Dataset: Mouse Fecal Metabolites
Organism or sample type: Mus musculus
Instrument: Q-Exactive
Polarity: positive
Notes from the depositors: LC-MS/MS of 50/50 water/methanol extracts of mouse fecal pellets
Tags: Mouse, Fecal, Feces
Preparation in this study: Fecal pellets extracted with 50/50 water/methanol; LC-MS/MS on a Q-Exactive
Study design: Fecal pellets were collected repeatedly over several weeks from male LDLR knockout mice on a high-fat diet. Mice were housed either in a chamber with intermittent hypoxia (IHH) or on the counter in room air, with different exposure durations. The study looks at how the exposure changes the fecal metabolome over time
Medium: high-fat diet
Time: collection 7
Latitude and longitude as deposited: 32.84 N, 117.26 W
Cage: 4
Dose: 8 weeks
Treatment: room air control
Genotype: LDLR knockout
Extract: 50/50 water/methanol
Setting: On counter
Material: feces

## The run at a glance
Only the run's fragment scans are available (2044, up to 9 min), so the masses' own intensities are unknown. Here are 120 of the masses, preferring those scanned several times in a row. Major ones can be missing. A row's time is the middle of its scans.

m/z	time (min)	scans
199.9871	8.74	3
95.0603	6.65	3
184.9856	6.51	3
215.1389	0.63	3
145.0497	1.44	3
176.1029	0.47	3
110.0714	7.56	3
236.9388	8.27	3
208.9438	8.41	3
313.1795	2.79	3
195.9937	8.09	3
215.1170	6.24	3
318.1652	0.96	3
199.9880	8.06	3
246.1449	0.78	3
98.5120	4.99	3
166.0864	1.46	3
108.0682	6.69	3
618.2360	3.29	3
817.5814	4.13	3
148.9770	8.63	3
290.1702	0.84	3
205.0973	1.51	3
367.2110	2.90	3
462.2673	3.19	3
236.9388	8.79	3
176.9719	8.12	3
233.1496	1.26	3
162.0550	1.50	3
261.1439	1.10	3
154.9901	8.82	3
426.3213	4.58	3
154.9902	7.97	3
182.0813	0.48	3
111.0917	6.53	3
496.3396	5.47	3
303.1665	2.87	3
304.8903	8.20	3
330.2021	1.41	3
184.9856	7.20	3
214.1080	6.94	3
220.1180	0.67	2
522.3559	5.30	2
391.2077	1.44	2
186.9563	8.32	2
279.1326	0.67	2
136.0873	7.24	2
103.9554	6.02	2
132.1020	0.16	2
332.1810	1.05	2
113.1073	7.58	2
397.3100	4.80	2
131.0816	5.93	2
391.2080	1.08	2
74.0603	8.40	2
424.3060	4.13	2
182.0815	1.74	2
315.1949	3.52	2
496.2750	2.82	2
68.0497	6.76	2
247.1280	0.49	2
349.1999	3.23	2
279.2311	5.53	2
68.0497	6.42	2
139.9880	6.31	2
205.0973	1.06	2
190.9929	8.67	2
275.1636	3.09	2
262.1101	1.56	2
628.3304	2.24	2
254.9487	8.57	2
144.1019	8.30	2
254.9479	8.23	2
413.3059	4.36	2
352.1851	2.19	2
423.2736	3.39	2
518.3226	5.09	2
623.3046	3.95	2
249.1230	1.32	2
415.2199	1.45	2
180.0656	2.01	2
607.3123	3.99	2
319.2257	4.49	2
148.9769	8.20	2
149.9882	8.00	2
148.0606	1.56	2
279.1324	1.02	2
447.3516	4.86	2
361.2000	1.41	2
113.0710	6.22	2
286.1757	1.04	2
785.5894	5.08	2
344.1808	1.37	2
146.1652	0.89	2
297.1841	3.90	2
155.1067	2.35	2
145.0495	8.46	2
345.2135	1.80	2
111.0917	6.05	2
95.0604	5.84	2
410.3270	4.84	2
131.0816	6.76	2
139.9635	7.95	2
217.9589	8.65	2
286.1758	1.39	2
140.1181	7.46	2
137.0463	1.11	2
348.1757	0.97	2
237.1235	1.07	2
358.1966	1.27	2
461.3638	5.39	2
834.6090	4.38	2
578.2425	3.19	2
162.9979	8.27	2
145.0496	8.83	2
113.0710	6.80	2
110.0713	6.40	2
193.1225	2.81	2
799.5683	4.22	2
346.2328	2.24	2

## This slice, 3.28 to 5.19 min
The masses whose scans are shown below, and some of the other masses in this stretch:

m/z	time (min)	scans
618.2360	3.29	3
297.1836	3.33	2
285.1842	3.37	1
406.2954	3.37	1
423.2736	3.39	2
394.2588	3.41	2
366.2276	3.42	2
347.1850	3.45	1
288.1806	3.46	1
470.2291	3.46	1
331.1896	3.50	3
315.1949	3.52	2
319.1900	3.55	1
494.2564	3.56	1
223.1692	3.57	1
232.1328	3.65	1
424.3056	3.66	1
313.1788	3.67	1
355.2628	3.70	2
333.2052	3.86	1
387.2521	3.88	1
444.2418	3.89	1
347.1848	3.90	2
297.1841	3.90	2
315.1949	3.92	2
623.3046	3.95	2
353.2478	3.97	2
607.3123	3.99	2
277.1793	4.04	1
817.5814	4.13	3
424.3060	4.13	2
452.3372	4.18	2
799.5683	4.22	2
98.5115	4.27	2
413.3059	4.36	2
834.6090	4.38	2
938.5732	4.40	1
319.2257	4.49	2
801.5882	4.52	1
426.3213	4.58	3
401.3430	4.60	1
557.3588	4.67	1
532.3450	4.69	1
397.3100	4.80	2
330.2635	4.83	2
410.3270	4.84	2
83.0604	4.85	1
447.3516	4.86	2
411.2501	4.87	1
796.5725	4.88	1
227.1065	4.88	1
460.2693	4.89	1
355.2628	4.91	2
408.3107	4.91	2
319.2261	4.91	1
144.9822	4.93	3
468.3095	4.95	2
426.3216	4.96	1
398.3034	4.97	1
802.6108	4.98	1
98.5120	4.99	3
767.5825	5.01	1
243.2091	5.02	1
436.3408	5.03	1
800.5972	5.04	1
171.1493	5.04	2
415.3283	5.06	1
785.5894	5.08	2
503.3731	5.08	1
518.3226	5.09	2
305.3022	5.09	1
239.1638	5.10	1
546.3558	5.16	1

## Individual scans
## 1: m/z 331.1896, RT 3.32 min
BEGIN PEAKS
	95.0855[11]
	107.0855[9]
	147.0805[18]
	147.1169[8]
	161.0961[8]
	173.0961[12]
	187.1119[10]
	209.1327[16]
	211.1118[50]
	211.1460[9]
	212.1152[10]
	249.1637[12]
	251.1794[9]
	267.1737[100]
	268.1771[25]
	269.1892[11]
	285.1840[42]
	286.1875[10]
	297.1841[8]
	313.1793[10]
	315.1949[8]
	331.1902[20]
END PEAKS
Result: The ion is C20H27O4+. Class: Prenol lipids.
Annotated peaks: m/z 95.0855 C7H11+; m/z 107.0855 C8H11+; m/z 147.0805 C10H11O+; m/z 147.1169 C11H15+; m/z 161.0961 C11H13O+; m/z 173.0961 C12H13O+; m/z 187.1119 C13H15O+; m/z 209.1327 C16H17+; m/z 211.1118 C15H15O+; m/z 249.1637 C19H21+; m/z 251.1794 C19H23+ loss of CH4O4; m/z 267.1737 C19H23O+ loss of CH2O2 + H2O; m/z 269.1892 C19H25O+ loss of CH2O3; m/z 285.1840 C19H25O2+ loss of CH2O2; m/z 313.1793 C20H25O3+ loss of H2O; m/z 331.1902 C20H27O4+ precursor

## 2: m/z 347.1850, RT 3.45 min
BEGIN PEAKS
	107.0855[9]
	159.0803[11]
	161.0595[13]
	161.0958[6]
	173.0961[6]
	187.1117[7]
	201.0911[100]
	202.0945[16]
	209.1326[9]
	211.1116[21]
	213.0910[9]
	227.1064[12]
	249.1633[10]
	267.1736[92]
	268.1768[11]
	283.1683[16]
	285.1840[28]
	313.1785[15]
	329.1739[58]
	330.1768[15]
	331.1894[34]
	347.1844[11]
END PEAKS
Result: The ion is C20H27O5+.
Annotated peaks: m/z 107.0855 C8H11+; m/z 159.0803 C11H11O+; m/z 161.0595 C10H9O2+; m/z 161.0958 C11H13O+; m/z 173.0961 C12H13O+; m/z 187.1117 C13H15O+; m/z 201.0911 C13H13O2+; m/z 209.1326 C16H17+; m/z 211.1116 C15H15O+; m/z 213.0910 C14H13O2+; m/z 227.1064 C15H15O2+; m/z 249.1633 C19H21+; m/z 267.1736 C19H23O+ loss of CH4O4; m/z 283.1683 C19H23O2+ loss of CH2O2 + H2O; m/z 285.1840 C19H25O2+ loss of CH2O3; m/z 329.1739 C20H25O4+ loss of H2O; m/z 347.1844 C20H27O5+ precursor

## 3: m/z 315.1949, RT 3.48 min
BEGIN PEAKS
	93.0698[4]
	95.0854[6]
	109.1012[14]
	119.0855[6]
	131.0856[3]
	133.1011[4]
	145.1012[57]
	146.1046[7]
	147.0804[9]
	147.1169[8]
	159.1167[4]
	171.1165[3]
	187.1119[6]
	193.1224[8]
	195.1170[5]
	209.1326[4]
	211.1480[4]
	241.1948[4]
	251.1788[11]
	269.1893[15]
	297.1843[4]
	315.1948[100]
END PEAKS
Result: The ion is C20H27O3+.
Annotated peaks: m/z 93.0698 C7H9+; m/z 95.0854 C7H11+; m/z 109.1012 C8H13+; m/z 119.0855 C9H11+; m/z 131.0856 C10H11+; m/z 133.1011 C10H13+; m/z 145.1012 C11H13+; m/z 147.0804 C10H11O+; m/z 147.1169 C11H15+; m/z 159.1167 C12H15+; m/z 171.1165 C13H15+; m/z 187.1119 C13H15O+; m/z 193.1224 C12H17O2+; m/z 195.1170 C15H15+; m/z 209.1326 C16H17+; m/z 211.1480 C16H19+; m/z 241.1948 C18H25+ loss of C2H2O3; m/z 251.1788 C19H23+ loss of CH2O2 + H2O; m/z 269.1893 C19H25O+ loss of CH2O2; m/z 297.1843 C20H25O2+ loss of H2O; m/z 315.1948 C20H27O3+ precursor

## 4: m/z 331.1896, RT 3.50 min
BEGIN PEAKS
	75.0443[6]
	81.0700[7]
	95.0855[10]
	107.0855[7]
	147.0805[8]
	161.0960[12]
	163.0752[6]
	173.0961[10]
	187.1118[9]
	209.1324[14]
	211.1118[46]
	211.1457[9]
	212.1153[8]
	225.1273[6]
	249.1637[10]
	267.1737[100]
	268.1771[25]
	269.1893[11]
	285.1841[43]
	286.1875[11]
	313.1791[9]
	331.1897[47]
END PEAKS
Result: The ion is C20H27O4+. Class: Prenol lipids.
Annotated peaks: m/z 75.0443 C3H7O2+; m/z 81.0700 C6H9+; m/z 95.0855 C7H11+; m/z 107.0855 C8H11+; m/z 147.0805 C10H11O+; m/z 161.0960 C11H13O+; m/z 163.0752 C10H11O2+; m/z 173.0961 C12H13O+; m/z 187.1118 C13H15O+; m/z 209.1324 C16H17+; m/z 211.1118 C15H15O+; m/z 225.1273 C16H17O+; m/z 249.1637 C19H21+; m/z 267.1737 C19H23O+ loss of CH2O2 + H2O; m/z 269.1893 C19H25O+ loss of CH2O3; m/z 285.1841 C19H25O2+ loss of CH2O2; m/z 313.1791 C20H25O3+ loss of H2O; m/z 331.1897 C20H27O4+ precursor

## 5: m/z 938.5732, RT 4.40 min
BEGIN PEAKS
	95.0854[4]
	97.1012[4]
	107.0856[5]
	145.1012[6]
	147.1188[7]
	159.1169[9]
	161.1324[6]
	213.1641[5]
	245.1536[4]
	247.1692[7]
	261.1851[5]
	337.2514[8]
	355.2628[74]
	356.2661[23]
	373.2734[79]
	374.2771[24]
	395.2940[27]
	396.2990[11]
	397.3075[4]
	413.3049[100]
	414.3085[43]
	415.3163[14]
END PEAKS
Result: Fragments with one fitting formula: 161.1324 C12H17+, 159.1169 C12H15+, 145.1012 C11H13+, 107.0856 C8H11+.

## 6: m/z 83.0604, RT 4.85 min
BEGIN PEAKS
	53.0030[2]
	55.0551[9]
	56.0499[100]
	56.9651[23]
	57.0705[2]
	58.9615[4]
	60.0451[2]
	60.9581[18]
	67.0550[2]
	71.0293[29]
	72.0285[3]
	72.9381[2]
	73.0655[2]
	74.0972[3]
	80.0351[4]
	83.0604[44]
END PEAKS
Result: Tentatively Fomepizole, Cc1cn[nH]c1 (C4H6N2, [M+H]+). Class: Azoles.
Annotated peaks: m/z 56.0499 C3H6N+ loss of HCN; m/z 83.0604 C4H7N2+ precursor
Ranked candidates for C4H6N2 [M+H]+: Fomepizole, Cc1cn[nH]c1: 0.67; 4-methylimidazole, Cc1cnc[nH]1: 0.07; none of these: 0.26

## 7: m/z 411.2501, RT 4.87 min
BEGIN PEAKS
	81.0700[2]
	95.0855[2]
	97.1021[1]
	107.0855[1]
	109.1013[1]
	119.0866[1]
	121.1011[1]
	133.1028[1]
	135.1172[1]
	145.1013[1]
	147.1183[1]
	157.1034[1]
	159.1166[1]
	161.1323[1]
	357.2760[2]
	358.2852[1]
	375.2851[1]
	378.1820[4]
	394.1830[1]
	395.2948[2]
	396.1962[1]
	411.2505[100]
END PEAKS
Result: Likely formula C24H36O4 ([M+Na]+, ion C24H36NaO4+).
Annotated peaks: m/z 81.0700 C6H9+; m/z 95.0855 C7H11+; m/z 97.1021 C7H13+; m/z 107.0855 C8H11+; m/z 109.1013 C8H13+; m/z 119.0866 C9H11+; m/z 121.1011 C9H13+; m/z 135.1172 C10H15+; m/z 145.1013 C11H13+; m/z 159.1166 C12H15+; m/z 161.1323 C12H17+; m/z 411.2505 C24H36NaO4+ precursor

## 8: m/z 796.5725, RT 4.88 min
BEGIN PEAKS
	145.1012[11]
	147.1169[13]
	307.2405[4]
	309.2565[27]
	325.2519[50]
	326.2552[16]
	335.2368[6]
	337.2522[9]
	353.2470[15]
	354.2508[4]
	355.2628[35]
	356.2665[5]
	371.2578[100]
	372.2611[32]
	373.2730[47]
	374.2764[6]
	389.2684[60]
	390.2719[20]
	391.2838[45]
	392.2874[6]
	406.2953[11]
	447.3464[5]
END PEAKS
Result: Ion formula probably C48H78NO8+.
Annotated peaks: m/z 145.1012 C11H13+; m/z 147.1169 C11H15+; m/z 307.2405 C23H31+; m/z 309.2565 C23H33+; m/z 325.2519 C23H33O+; m/z 335.2368 C24H31O+; m/z 337.2522 C24H33O+; m/z 353.2470 C24H33O2+; m/z 355.2628 C24H35O2+; m/z 371.2578 C24H35O3+; m/z 373.2730 C24H37O3+; m/z 389.2684 C24H37O4+; m/z 391.2838 C24H39O4+; m/z 406.2953 C24H40NO4+; m/z 447.3464 C28H47O4+
Ranked candidates for C48H74O8 [M+NH4]+: CC(CCC(=O)O)C1CCC2C3CCC4CC(OC(=O)CCC(C)C5CCC6C7C(O)CC8CC(O)CCC8(C)C7CC(=O)C56C)CCC4(C)C3CC(=O)C12C (in silico): 0.13; none of these: 0.87

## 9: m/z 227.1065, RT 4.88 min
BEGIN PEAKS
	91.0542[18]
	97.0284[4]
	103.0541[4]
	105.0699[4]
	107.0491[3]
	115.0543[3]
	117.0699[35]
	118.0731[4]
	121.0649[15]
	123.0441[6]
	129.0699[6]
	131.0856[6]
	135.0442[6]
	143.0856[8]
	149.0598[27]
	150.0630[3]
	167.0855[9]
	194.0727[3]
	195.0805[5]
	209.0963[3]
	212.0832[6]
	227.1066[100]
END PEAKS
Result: Tentatively Pinosylvin methyl ether, COc1cc(O)cc(C=Cc2ccccc2)c1 (C15H14O2, [M+H]+). Class: Stilbenes.
Annotated peaks: m/z 91.0542 C7H7+; m/z 97.0284 C5H5O2+; m/z 103.0541 C8H7+; m/z 105.0699 C8H9+; m/z 107.0491 C7H7O+; m/z 115.0543 C9H7+; m/z 117.0699 C9H9+; m/z 121.0649 C8H9O+; m/z 123.0441 C7H7O2+; m/z 129.0699 C10H9+ loss of C5H6O2; m/z 131.0856 C10H11+ loss of C5H4O2; m/z 135.0442 C8H7O2+ loss of C7H8; m/z 143.0856 C11H11+ loss of C4H4O2; m/z 149.0598 C9H9O2+ loss of C6H6; m/z 167.0855 C13H11+ loss of C2H4O2; m/z 195.0805 C14H11O+ loss of CH4O; m/z 209.0963 C15H13O+ loss of H2O; m/z 227.1066 C15H15O2+ precursor
Ranked candidates for C15H14O2 [M+H]+: Pinosylvin methyl ether, COc1cc(O)cc(C=Cc2ccccc2)c1: 0.65; C=C1C(OC)=CC(=O)C1C=Cc1ccccc1: 0.04; 5-methoxy-2-[(E)-2-phenylethenyl]phenol, COc1ccc(C=Cc2ccccc2)c(O)c1: 0.03; none of these: 0.28

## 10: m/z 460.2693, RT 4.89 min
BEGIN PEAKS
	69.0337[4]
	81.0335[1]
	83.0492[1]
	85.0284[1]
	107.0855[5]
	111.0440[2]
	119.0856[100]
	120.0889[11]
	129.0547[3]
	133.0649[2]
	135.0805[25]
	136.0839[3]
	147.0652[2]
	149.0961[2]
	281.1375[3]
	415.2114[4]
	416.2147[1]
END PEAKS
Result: Fragments with one fitting formula: 119.0856 C9H11+. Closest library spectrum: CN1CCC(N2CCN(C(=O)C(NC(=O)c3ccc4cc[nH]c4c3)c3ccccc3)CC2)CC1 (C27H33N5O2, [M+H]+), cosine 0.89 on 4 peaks; too weak to name it.

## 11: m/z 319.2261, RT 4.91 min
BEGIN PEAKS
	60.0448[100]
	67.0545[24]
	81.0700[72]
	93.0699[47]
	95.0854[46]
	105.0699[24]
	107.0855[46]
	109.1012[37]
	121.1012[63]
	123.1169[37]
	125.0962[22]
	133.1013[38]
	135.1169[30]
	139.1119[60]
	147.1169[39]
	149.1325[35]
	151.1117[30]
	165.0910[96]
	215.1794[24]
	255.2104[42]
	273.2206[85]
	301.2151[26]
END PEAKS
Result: The ion is C20H31O3+.
Annotated peaks: m/z 67.0545 C5H7+; m/z 81.0700 C6H9+; m/z 93.0699 C7H9+; m/z 95.0854 C7H11+; m/z 105.0699 C8H9+; m/z 107.0855 C8H11+; m/z 109.1012 C8H13+; m/z 121.1012 C9H13+; m/z 123.1169 C9H15+; m/z 125.0962 C8H13O+; m/z 133.1013 C10H13+; m/z 135.1169 C10H15+; m/z 139.1119 C9H15O+; m/z 147.1169 C11H15+; m/z 149.1325 C11H17+; m/z 151.1117 C10H15O+; m/z 165.0910 C10H13O2+; m/z 215.1794 C16H23+; m/z 255.2104 C19H27+ loss of CH2O2 + H2O; m/z 273.2206 C19H29O+ loss of CH2O2; m/z 301.2151 C20H29O2+ loss of H2O
Ranked candidates: Isosteviol, CC12CCC3C(CCC4C(C)(C(=O)O)CCCC34C)(CC1=O)C2 as [M+H]+: 0.11; Steviol, C=C1CC23CCC4C(C)(C(=O)O)CCCC4(C)C2CCC1(O)C3 as [M+H]+: 0.10; C=C1CCC2C(C)(C(=O)O)CCCC2(C)C1CCC(=CCO)CO as [M+H-H2O]+: 0.09; C=C1CCC2C(C)(C(=O)O)CCCC2(C)C1CCC1=CCOC1 as [M+H]+: 0.04; CC1(C=CO)CCC2C(=CCC3C(C)(C(=O)O)CCCC23C)C1 as [M+H]+: 0.03; none of these: 0.63

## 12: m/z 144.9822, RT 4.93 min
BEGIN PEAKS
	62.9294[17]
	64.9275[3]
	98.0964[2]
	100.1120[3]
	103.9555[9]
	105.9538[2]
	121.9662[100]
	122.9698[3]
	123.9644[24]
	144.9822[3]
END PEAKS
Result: Reads as inorganic or metal-containing ion.

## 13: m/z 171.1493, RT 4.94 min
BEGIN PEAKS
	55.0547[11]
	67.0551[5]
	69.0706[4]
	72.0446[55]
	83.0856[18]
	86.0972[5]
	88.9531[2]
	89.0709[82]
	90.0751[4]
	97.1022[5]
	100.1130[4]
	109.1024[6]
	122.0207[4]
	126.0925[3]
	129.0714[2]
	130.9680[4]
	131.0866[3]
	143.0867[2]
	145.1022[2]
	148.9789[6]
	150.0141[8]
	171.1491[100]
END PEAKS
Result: Likely formula C9H18N2O ([M+H]+, ion C9H19N2O+).
Annotated peaks: m/z 55.0547 C4H7+; m/z 67.0551 C5H7+; m/z 69.0706 C5H9+; m/z 72.0446 C3H6NO+ loss of C6H13N; m/z 83.0856 C6H11+ loss of C3H8N2O; m/z 86.0972 C5H12N+ loss of C4H7NO; m/z 89.0709 C3H9N2O+ loss of C6H10; m/z 97.1022 C7H13+ loss of C2H6N2O; m/z 100.1130 C6H14N+ loss of C3H5NO; m/z 109.1024 C8H13+ loss of CH6N2O; m/z 126.0925 C7H12NO+ loss of C2H7N; m/z 171.1491 C9H19N2O+ precursor
Ranked candidates for C9H18N2O [M+H]+: 3-Cyclohexyl-1,1-dimethylurea, CN(C)C(=O)NC1CCCCC1: 0.48; none of these: 0.52

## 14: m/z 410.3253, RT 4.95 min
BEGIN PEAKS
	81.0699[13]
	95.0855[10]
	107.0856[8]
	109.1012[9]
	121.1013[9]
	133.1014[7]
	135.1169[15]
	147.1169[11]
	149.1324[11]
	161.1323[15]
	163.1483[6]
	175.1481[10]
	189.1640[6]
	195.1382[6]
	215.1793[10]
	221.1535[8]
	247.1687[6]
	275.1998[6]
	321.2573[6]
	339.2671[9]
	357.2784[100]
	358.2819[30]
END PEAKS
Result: Likely Deoxycholic acid, CC(CCC(=O)O)C1CCC2C3CCC4CC(O)CCC4(C)C3CC(O)C12C or a close isomer (C24H40O4, [M+NH4]+). Class: Steroids and steroid derivatives.
Annotated peaks: m/z 81.0699 C6H9+; m/z 95.0855 C7H11+; m/z 107.0856 C8H11+; m/z 109.1012 C8H13+; m/z 121.1013 C9H13+; m/z 133.1014 C10H13+; m/z 135.1169 C10H15+; m/z 147.1169 C11H15+; m/z 149.1324 C11H17+; m/z 161.1323 C12H17+; m/z 163.1483 C12H19+; m/z 175.1481 C13H19+; m/z 189.1640 C14H21+; m/z 195.1382 C12H19O2+; m/z 215.1793 C16H23+; m/z 221.1535 C14H21O2+; m/z 321.2573 C24H33+; m/z 339.2671 C24H35O+; m/z 357.2784 C24H37O2+ loss of 2 H2O + NH3
Ranked candidates for C24H40O4 [M+NH4]+: Deoxycholic acid, CC(CCC(=O)O)C1CCC2C3CCC4CC(O)CCC4(C)C3CC(O)C12C: 0.41; Hyodeoxycholic acid, CC(CCC(=O)O)C1CCC2C3CC(O)C4CC(O)CCC4(C)C3CCC12C: 0.08; ChenoDeoxyCholic acid, CC(CCC(=O)O)C1CCC2C3C(O)CC4CC(O)CCC4(C)C3CCC12C: 0.08; CC(CCC(=O)O)C1CCC2C3CCC4CC(O)CCC4(C)C3C(O)CC12C: 0.04; 11beta,12beta-Dihydroxy-5beta-cholan-24-oic Acid, CC(CCC(=O)O)C1CCC2C3CCC4CCCCC4(C)C3C(O)C(O)C12C: 0.04; none of these: 0.35

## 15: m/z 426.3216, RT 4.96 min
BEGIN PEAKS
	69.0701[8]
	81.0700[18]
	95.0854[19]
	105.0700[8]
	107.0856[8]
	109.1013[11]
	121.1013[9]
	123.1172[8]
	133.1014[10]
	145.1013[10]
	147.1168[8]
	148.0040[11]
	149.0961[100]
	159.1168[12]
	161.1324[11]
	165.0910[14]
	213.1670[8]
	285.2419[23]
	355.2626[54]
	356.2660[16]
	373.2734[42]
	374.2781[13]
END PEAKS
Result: [M+NH4]+ of C24H40O5; a weak lead is cholic acid, CC(CCC(=O)O)C1CCC2C3C(O)CC4CC(O)CCC4(C)C3CC(O)C12C or something close to it. Class: Steroids and steroid derivatives.
Annotated peaks: m/z 69.0701 C5H9+; m/z 81.0700 C6H9+; m/z 95.0854 C7H11+; m/z 105.0700 C8H9+; m/z 107.0856 C8H11+; m/z 109.1013 C8H13+; m/z 121.1013 C9H13+; m/z 123.1172 C9H15+; m/z 133.1014 C10H13+; m/z 145.1013 C11H13+; m/z 147.1168 C11H15+; m/z 149.0961 C10H13O+; m/z 159.1168 C12H15+; m/z 161.1324 C12H17+; m/z 165.0910 C10H13O2+; m/z 285.2419 C17H33O3+; m/z 355.2626 C24H35O2+; m/z 373.2734 C24H37O3+ loss of 2 H2O + NH3

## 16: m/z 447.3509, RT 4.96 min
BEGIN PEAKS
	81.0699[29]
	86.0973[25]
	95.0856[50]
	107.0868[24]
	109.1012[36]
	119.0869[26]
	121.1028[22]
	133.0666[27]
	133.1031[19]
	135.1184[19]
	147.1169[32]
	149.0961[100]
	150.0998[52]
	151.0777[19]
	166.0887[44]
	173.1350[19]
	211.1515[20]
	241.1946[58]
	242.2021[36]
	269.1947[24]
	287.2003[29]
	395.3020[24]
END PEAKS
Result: Fragments with one fitting formula: 147.1169 C11H15+, 109.1012 C8H13+, 107.0868 C8H11+, 95.0856 C7H11+, 86.0973 C5H12N+, 81.0699 C6H9+.

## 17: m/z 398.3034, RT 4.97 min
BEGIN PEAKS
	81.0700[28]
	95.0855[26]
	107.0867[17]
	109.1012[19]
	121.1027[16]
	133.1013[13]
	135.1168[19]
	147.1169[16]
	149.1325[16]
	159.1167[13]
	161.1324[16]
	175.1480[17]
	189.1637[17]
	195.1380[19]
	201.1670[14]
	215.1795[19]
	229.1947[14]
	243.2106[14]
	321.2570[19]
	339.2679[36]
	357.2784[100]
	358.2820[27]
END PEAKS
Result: Ion formula probably C26H40NO2+.
Annotated peaks: m/z 81.0700 C6H9+; m/z 95.0855 C7H11+; m/z 107.0867 C8H11+; m/z 109.1012 C8H13+; m/z 133.1013 C10H13+; m/z 135.1168 C10H15+; m/z 147.1169 C11H15+; m/z 149.1325 C11H17+; m/z 159.1167 C12H15+; m/z 161.1324 C12H17+; m/z 175.1480 C13H19+; m/z 189.1637 C14H21+; m/z 195.1380 C12H19O2+; m/z 215.1795 C16H23+; m/z 229.1947 C17H25+; m/z 243.2106 C18H27+; m/z 321.2570 C24H33+ loss of C2H7NO2; m/z 339.2679 C24H35O+ loss of C2H5NO; m/z 357.2784 C24H37O2+ loss of C2H3N
Ranked candidates for C26H43NO4 [M+H-2H2O]+: CC(=O)NC1CC2CC(O)CCC2(C)C2CCC3(C)C(C(C)CCC(=O)O)CCC3C12: 0.10; CC(=O)NC1CCC2(C)C(C1)CC(O)C1C2CCC2(C)C(C(C)CCC(=O)O)CCC12 (in silico): 0.07; none of these: 0.83

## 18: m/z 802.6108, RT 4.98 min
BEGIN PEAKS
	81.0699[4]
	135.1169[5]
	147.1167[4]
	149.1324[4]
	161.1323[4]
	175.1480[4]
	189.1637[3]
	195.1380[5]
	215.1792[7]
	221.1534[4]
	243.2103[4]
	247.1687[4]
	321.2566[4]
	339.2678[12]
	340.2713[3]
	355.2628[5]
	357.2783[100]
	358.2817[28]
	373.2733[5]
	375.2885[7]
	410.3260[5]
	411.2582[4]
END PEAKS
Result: Ion formula probably C48H84NO8+. Another ion of the same compound would help confirm this.
Annotated peaks: m/z 135.1169 C10H15+; m/z 161.1323 C12H17+; m/z 175.1480 C13H19+; m/z 195.1380 C12H19O2+; m/z 215.1792 C16H23+; m/z 221.1534 C14H21O2+; m/z 247.1687 C16H23O2+; m/z 321.2566 C24H33+; m/z 339.2678 C24H35O+; m/z 355.2628 C24H35O2+; m/z 357.2783 C24H37O2+; m/z 373.2733 C24H37O3+; m/z 375.2885 C24H39O3+; m/z 410.3260 C24H44NO4+

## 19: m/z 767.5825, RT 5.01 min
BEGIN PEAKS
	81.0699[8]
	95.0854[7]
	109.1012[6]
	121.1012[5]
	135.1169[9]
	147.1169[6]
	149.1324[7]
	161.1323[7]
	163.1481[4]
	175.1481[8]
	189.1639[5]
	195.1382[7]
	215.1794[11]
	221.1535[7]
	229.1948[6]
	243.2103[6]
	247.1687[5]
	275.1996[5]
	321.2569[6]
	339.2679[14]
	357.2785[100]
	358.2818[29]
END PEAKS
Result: [M+H]+ of C48H78O7; a weak lead is CC(CCC(=O)OC1CCC2(C)C(CCC3C2CC(O)C2(C)C(C(C)CCC(=O)O)CCC32)C1)C1CCC2C3CCC4CC(O)CCC4(C)C3CC(O)C12C or something close to it. Class: Steroids and steroid derivatives.
Annotated peaks: m/z 81.0699 C6H9+; m/z 95.0854 C7H11+; m/z 109.1012 C8H13+; m/z 121.1012 C9H13+; m/z 135.1169 C10H15+; m/z 147.1169 C11H15+; m/z 149.1324 C11H17+; m/z 161.1323 C12H17+; m/z 163.1481 C12H19+; m/z 175.1481 C13H19+; m/z 189.1639 C14H21+; m/z 195.1382 C12H19O2+; m/z 215.1794 C16H23+; m/z 221.1535 C14H21O2+; m/z 229.1948 C17H25+; m/z 243.2103 C18H27+; m/z 247.1687 C16H23O2+; m/z 275.1996 C18H27O2+; m/z 321.2569 C24H33+; m/z 339.2679 C24H35O+; m/z 357.2785 C24H37O2+

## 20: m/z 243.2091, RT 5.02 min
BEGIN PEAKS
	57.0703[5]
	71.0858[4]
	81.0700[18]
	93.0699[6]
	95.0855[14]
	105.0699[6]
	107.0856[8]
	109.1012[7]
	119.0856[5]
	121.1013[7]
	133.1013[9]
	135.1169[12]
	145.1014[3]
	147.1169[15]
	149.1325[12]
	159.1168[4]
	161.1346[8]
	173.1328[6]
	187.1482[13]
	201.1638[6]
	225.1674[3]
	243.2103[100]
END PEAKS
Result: Precursor loses C3H6 to 201.1638, C4H8 to 187.1482. Fragments with one fitting formula: 173.1328 C13H17+, 159.1168 C12H15+, 149.1325 C11H17+, 147.1169 C11H15+, 145.1014 C11H13+, 135.1169 C10H15+, 133.1013 C10H13+, 121.1013 C9H13+, 119.0856 C9H11+, 109.1012 C8H13+, 107.0856 C8H11+, 105.0699 C8H9+, 95.0855 C7H11+, 93.0699 C7H9+, 81.0700 C6H9+, 71.0858 C5H11+, 57.0703 C4H9+.

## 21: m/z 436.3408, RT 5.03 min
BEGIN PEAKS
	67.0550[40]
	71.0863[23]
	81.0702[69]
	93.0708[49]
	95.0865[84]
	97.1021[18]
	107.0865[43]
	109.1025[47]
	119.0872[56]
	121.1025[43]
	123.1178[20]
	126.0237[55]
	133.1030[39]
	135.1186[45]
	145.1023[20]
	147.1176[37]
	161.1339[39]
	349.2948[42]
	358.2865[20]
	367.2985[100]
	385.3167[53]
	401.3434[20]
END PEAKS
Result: Ion formula probably C26H46NO4+.
Annotated peaks: m/z 67.0550 C5H7+; m/z 71.0863 C5H11+; m/z 81.0702 C6H9+; m/z 93.0708 C7H9+; m/z 95.0865 C7H11+; m/z 97.1021 C7H13+; m/z 107.0865 C8H11+; m/z 109.1025 C8H13+; m/z 123.1178 C9H15+; m/z 145.1023 C11H13+; m/z 147.1176 C11H15+

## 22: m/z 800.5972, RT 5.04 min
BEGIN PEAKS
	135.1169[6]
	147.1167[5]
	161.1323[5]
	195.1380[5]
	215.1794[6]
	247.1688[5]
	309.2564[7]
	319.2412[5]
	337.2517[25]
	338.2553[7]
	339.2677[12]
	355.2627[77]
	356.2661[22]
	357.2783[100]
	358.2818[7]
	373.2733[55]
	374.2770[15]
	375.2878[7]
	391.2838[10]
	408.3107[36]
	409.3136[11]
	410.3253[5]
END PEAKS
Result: Ion formula probably C48H82NO8+. Another ion of the same compound would help confirm this.
Annotated peaks: m/z 135.1169 C10H15+; m/z 147.1167 C11H15+; m/z 161.1323 C12H17+; m/z 195.1380 C12H19O2+; m/z 215.1794 C16H23+; m/z 247.1688 C16H23O2+; m/z 309.2564 C23H33+; m/z 319.2412 C24H31+; m/z 337.2517 C24H33O+; m/z 339.2677 C24H35O+; m/z 355.2627 C24H35O2+; m/z 357.2783 C24H37O2+; m/z 373.2733 C24H37O3+; m/z 375.2878 C24H39O3+; m/z 391.2838 C24H39O4+; m/z 408.3107 C24H42NO4+; m/z 410.3253 C24H44NO4+

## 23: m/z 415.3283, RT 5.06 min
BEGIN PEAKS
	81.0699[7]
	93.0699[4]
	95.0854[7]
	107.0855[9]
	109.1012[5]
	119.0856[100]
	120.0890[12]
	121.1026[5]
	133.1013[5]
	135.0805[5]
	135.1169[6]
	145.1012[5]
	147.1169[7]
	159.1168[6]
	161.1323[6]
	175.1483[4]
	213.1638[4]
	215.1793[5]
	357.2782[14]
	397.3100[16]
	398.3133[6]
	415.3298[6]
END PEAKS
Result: Fragments with one fitting formula: 161.1323 C12H17+, 159.1168 C12H15+, 147.1169 C11H15+, 135.1169 C10H15+, 119.0856 C9H11+, 109.1012 C8H13+, 107.0855 C8H11+, 95.0854 C7H11+, 81.0699 C6H9+.

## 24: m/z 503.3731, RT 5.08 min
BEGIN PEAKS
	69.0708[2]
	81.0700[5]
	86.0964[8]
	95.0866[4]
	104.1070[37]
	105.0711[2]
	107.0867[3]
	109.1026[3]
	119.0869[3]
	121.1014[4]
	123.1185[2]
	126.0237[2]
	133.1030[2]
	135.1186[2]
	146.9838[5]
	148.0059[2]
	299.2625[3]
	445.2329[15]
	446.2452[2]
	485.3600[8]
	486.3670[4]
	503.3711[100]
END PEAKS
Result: Fragments with one fitting formula: 121.1014 C9H13+, 107.0867 C8H11+, 105.0711 C8H9+, 104.1070 C5H14NO+, 95.0866 C7H11+, 86.0964 C5H12N+, 81.0700 C6H9+, 69.0708 C5H9+.

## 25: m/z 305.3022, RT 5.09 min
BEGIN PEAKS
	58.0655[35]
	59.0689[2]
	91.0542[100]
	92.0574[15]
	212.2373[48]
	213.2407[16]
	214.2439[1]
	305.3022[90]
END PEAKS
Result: [M]+ of C21H38N; a weak lead is Benzododecinium, CCCCCCCCCCCC[N+](C)(C)Cc1ccccc1 or something close to it. What was isolated is the M+1 isotope of that ion.

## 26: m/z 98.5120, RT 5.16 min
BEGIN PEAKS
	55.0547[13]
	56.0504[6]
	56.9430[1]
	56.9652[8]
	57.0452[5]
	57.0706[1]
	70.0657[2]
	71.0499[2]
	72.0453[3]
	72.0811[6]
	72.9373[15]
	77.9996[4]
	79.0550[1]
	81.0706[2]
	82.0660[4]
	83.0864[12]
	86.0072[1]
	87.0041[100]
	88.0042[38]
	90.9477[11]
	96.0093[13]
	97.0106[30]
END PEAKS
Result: No confident match or formula.

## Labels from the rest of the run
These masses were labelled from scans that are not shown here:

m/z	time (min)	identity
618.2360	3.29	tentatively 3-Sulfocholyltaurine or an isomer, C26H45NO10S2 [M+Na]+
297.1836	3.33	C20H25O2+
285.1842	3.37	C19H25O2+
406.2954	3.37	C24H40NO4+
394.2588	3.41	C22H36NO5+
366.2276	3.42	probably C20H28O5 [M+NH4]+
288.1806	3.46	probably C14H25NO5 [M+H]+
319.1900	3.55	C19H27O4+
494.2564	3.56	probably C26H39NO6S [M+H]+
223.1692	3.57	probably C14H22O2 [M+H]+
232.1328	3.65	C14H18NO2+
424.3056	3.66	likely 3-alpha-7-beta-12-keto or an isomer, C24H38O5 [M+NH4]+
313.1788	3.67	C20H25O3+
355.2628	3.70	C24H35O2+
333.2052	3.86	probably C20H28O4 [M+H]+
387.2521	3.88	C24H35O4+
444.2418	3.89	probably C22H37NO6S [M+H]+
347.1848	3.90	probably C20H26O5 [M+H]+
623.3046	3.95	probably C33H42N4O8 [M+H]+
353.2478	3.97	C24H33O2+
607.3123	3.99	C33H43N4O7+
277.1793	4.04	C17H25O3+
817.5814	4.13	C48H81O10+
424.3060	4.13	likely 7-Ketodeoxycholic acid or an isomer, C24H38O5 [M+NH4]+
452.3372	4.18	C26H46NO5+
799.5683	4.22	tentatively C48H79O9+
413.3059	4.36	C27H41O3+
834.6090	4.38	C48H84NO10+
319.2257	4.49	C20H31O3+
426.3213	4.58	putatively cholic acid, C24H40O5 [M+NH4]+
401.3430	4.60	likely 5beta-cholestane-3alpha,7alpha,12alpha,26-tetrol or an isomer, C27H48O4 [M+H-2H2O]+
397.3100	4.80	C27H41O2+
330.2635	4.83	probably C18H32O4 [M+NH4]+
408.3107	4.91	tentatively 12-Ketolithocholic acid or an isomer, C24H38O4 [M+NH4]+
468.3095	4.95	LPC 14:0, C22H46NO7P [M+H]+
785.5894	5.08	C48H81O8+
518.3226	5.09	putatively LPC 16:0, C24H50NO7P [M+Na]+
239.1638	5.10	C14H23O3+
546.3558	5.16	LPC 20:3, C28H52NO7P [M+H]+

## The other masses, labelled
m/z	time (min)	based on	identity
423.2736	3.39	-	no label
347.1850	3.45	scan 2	C20H27O5+
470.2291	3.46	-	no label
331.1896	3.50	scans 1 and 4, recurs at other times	C20H27O4+ (perhaps background, or a peak's tail)
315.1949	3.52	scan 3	C20H27O3+
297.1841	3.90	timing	probably [M+H-2H2O]+ of the molecule that gives 333.2052 (C20H28O4)
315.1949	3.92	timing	probably [M+H-H2O]+ of the molecule that gives 333.2052 (C20H28O4)
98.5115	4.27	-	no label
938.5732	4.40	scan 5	no label
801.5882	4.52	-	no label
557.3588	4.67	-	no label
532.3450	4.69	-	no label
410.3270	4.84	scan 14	likely Deoxycholic acid or an isomer, C24H40O4 [M+NH4]+
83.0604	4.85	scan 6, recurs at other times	tentatively Fomepizole, C4H6N2 [M+H]+ (perhaps background, or a peak's tail)
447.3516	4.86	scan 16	no label
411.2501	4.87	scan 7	probably C24H36O4 [M+Na]+
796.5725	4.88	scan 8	tentatively C48H78NO8+
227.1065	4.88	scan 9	tentatively Pinosylvin methyl ether, C15H14O2 [M+H]+
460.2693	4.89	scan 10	no label
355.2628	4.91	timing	probably [M+H-2H2O]+ of the molecule that gives 408.3107 (tentatively 12-Ketolithocholic acid or an isomer)
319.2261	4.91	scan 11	C20H31O3+
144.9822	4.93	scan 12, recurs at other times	probably an inorganic or metal-containing ion (perhaps background, or a peak's tail)
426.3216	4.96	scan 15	tentatively cholic acid or an isomer, C24H40O5 [M+NH4]+
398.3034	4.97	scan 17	tentatively C26H40NO2+
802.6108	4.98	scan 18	tentatively C48H84NO8+
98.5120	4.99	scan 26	no label
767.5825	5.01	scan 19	tentatively CC(CCC(=O)OC1CCC2(C)C(CCC3C2CC(O)C2(C)C(C(C)CCC(=O)O)CCC32)C1)C1CCC2C3CCC4CC(O)CCC4(C)C3CC(O)C12C or an isomer, C48H78O7 [M+H]+
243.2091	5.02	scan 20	no label
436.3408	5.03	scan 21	tentatively C26H46NO4+
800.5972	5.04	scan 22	tentatively C48H82NO8+
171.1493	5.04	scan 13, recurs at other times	probably C9H18N2O [M+H]+ (perhaps background, or a peak's tail)
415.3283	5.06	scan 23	no label
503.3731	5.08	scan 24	no label
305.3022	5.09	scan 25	perhaps an isotope peak of C21H38N+

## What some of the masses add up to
- At 3.86 min, 3 masses probably come from one molecule, C20H28O4: 333.2052 [M+H]+, 315.1949 [M+H-H2O]+ and 297.1841 [M+H-2H2O]+.
- At 4.91 min, 2 masses probably come from one molecule, tentatively 12-Ketolithocholic acid or an isomer (C24H38O4): 408.3107 [M+NH4]+ and 355.2628 [M+H-2H2O]+.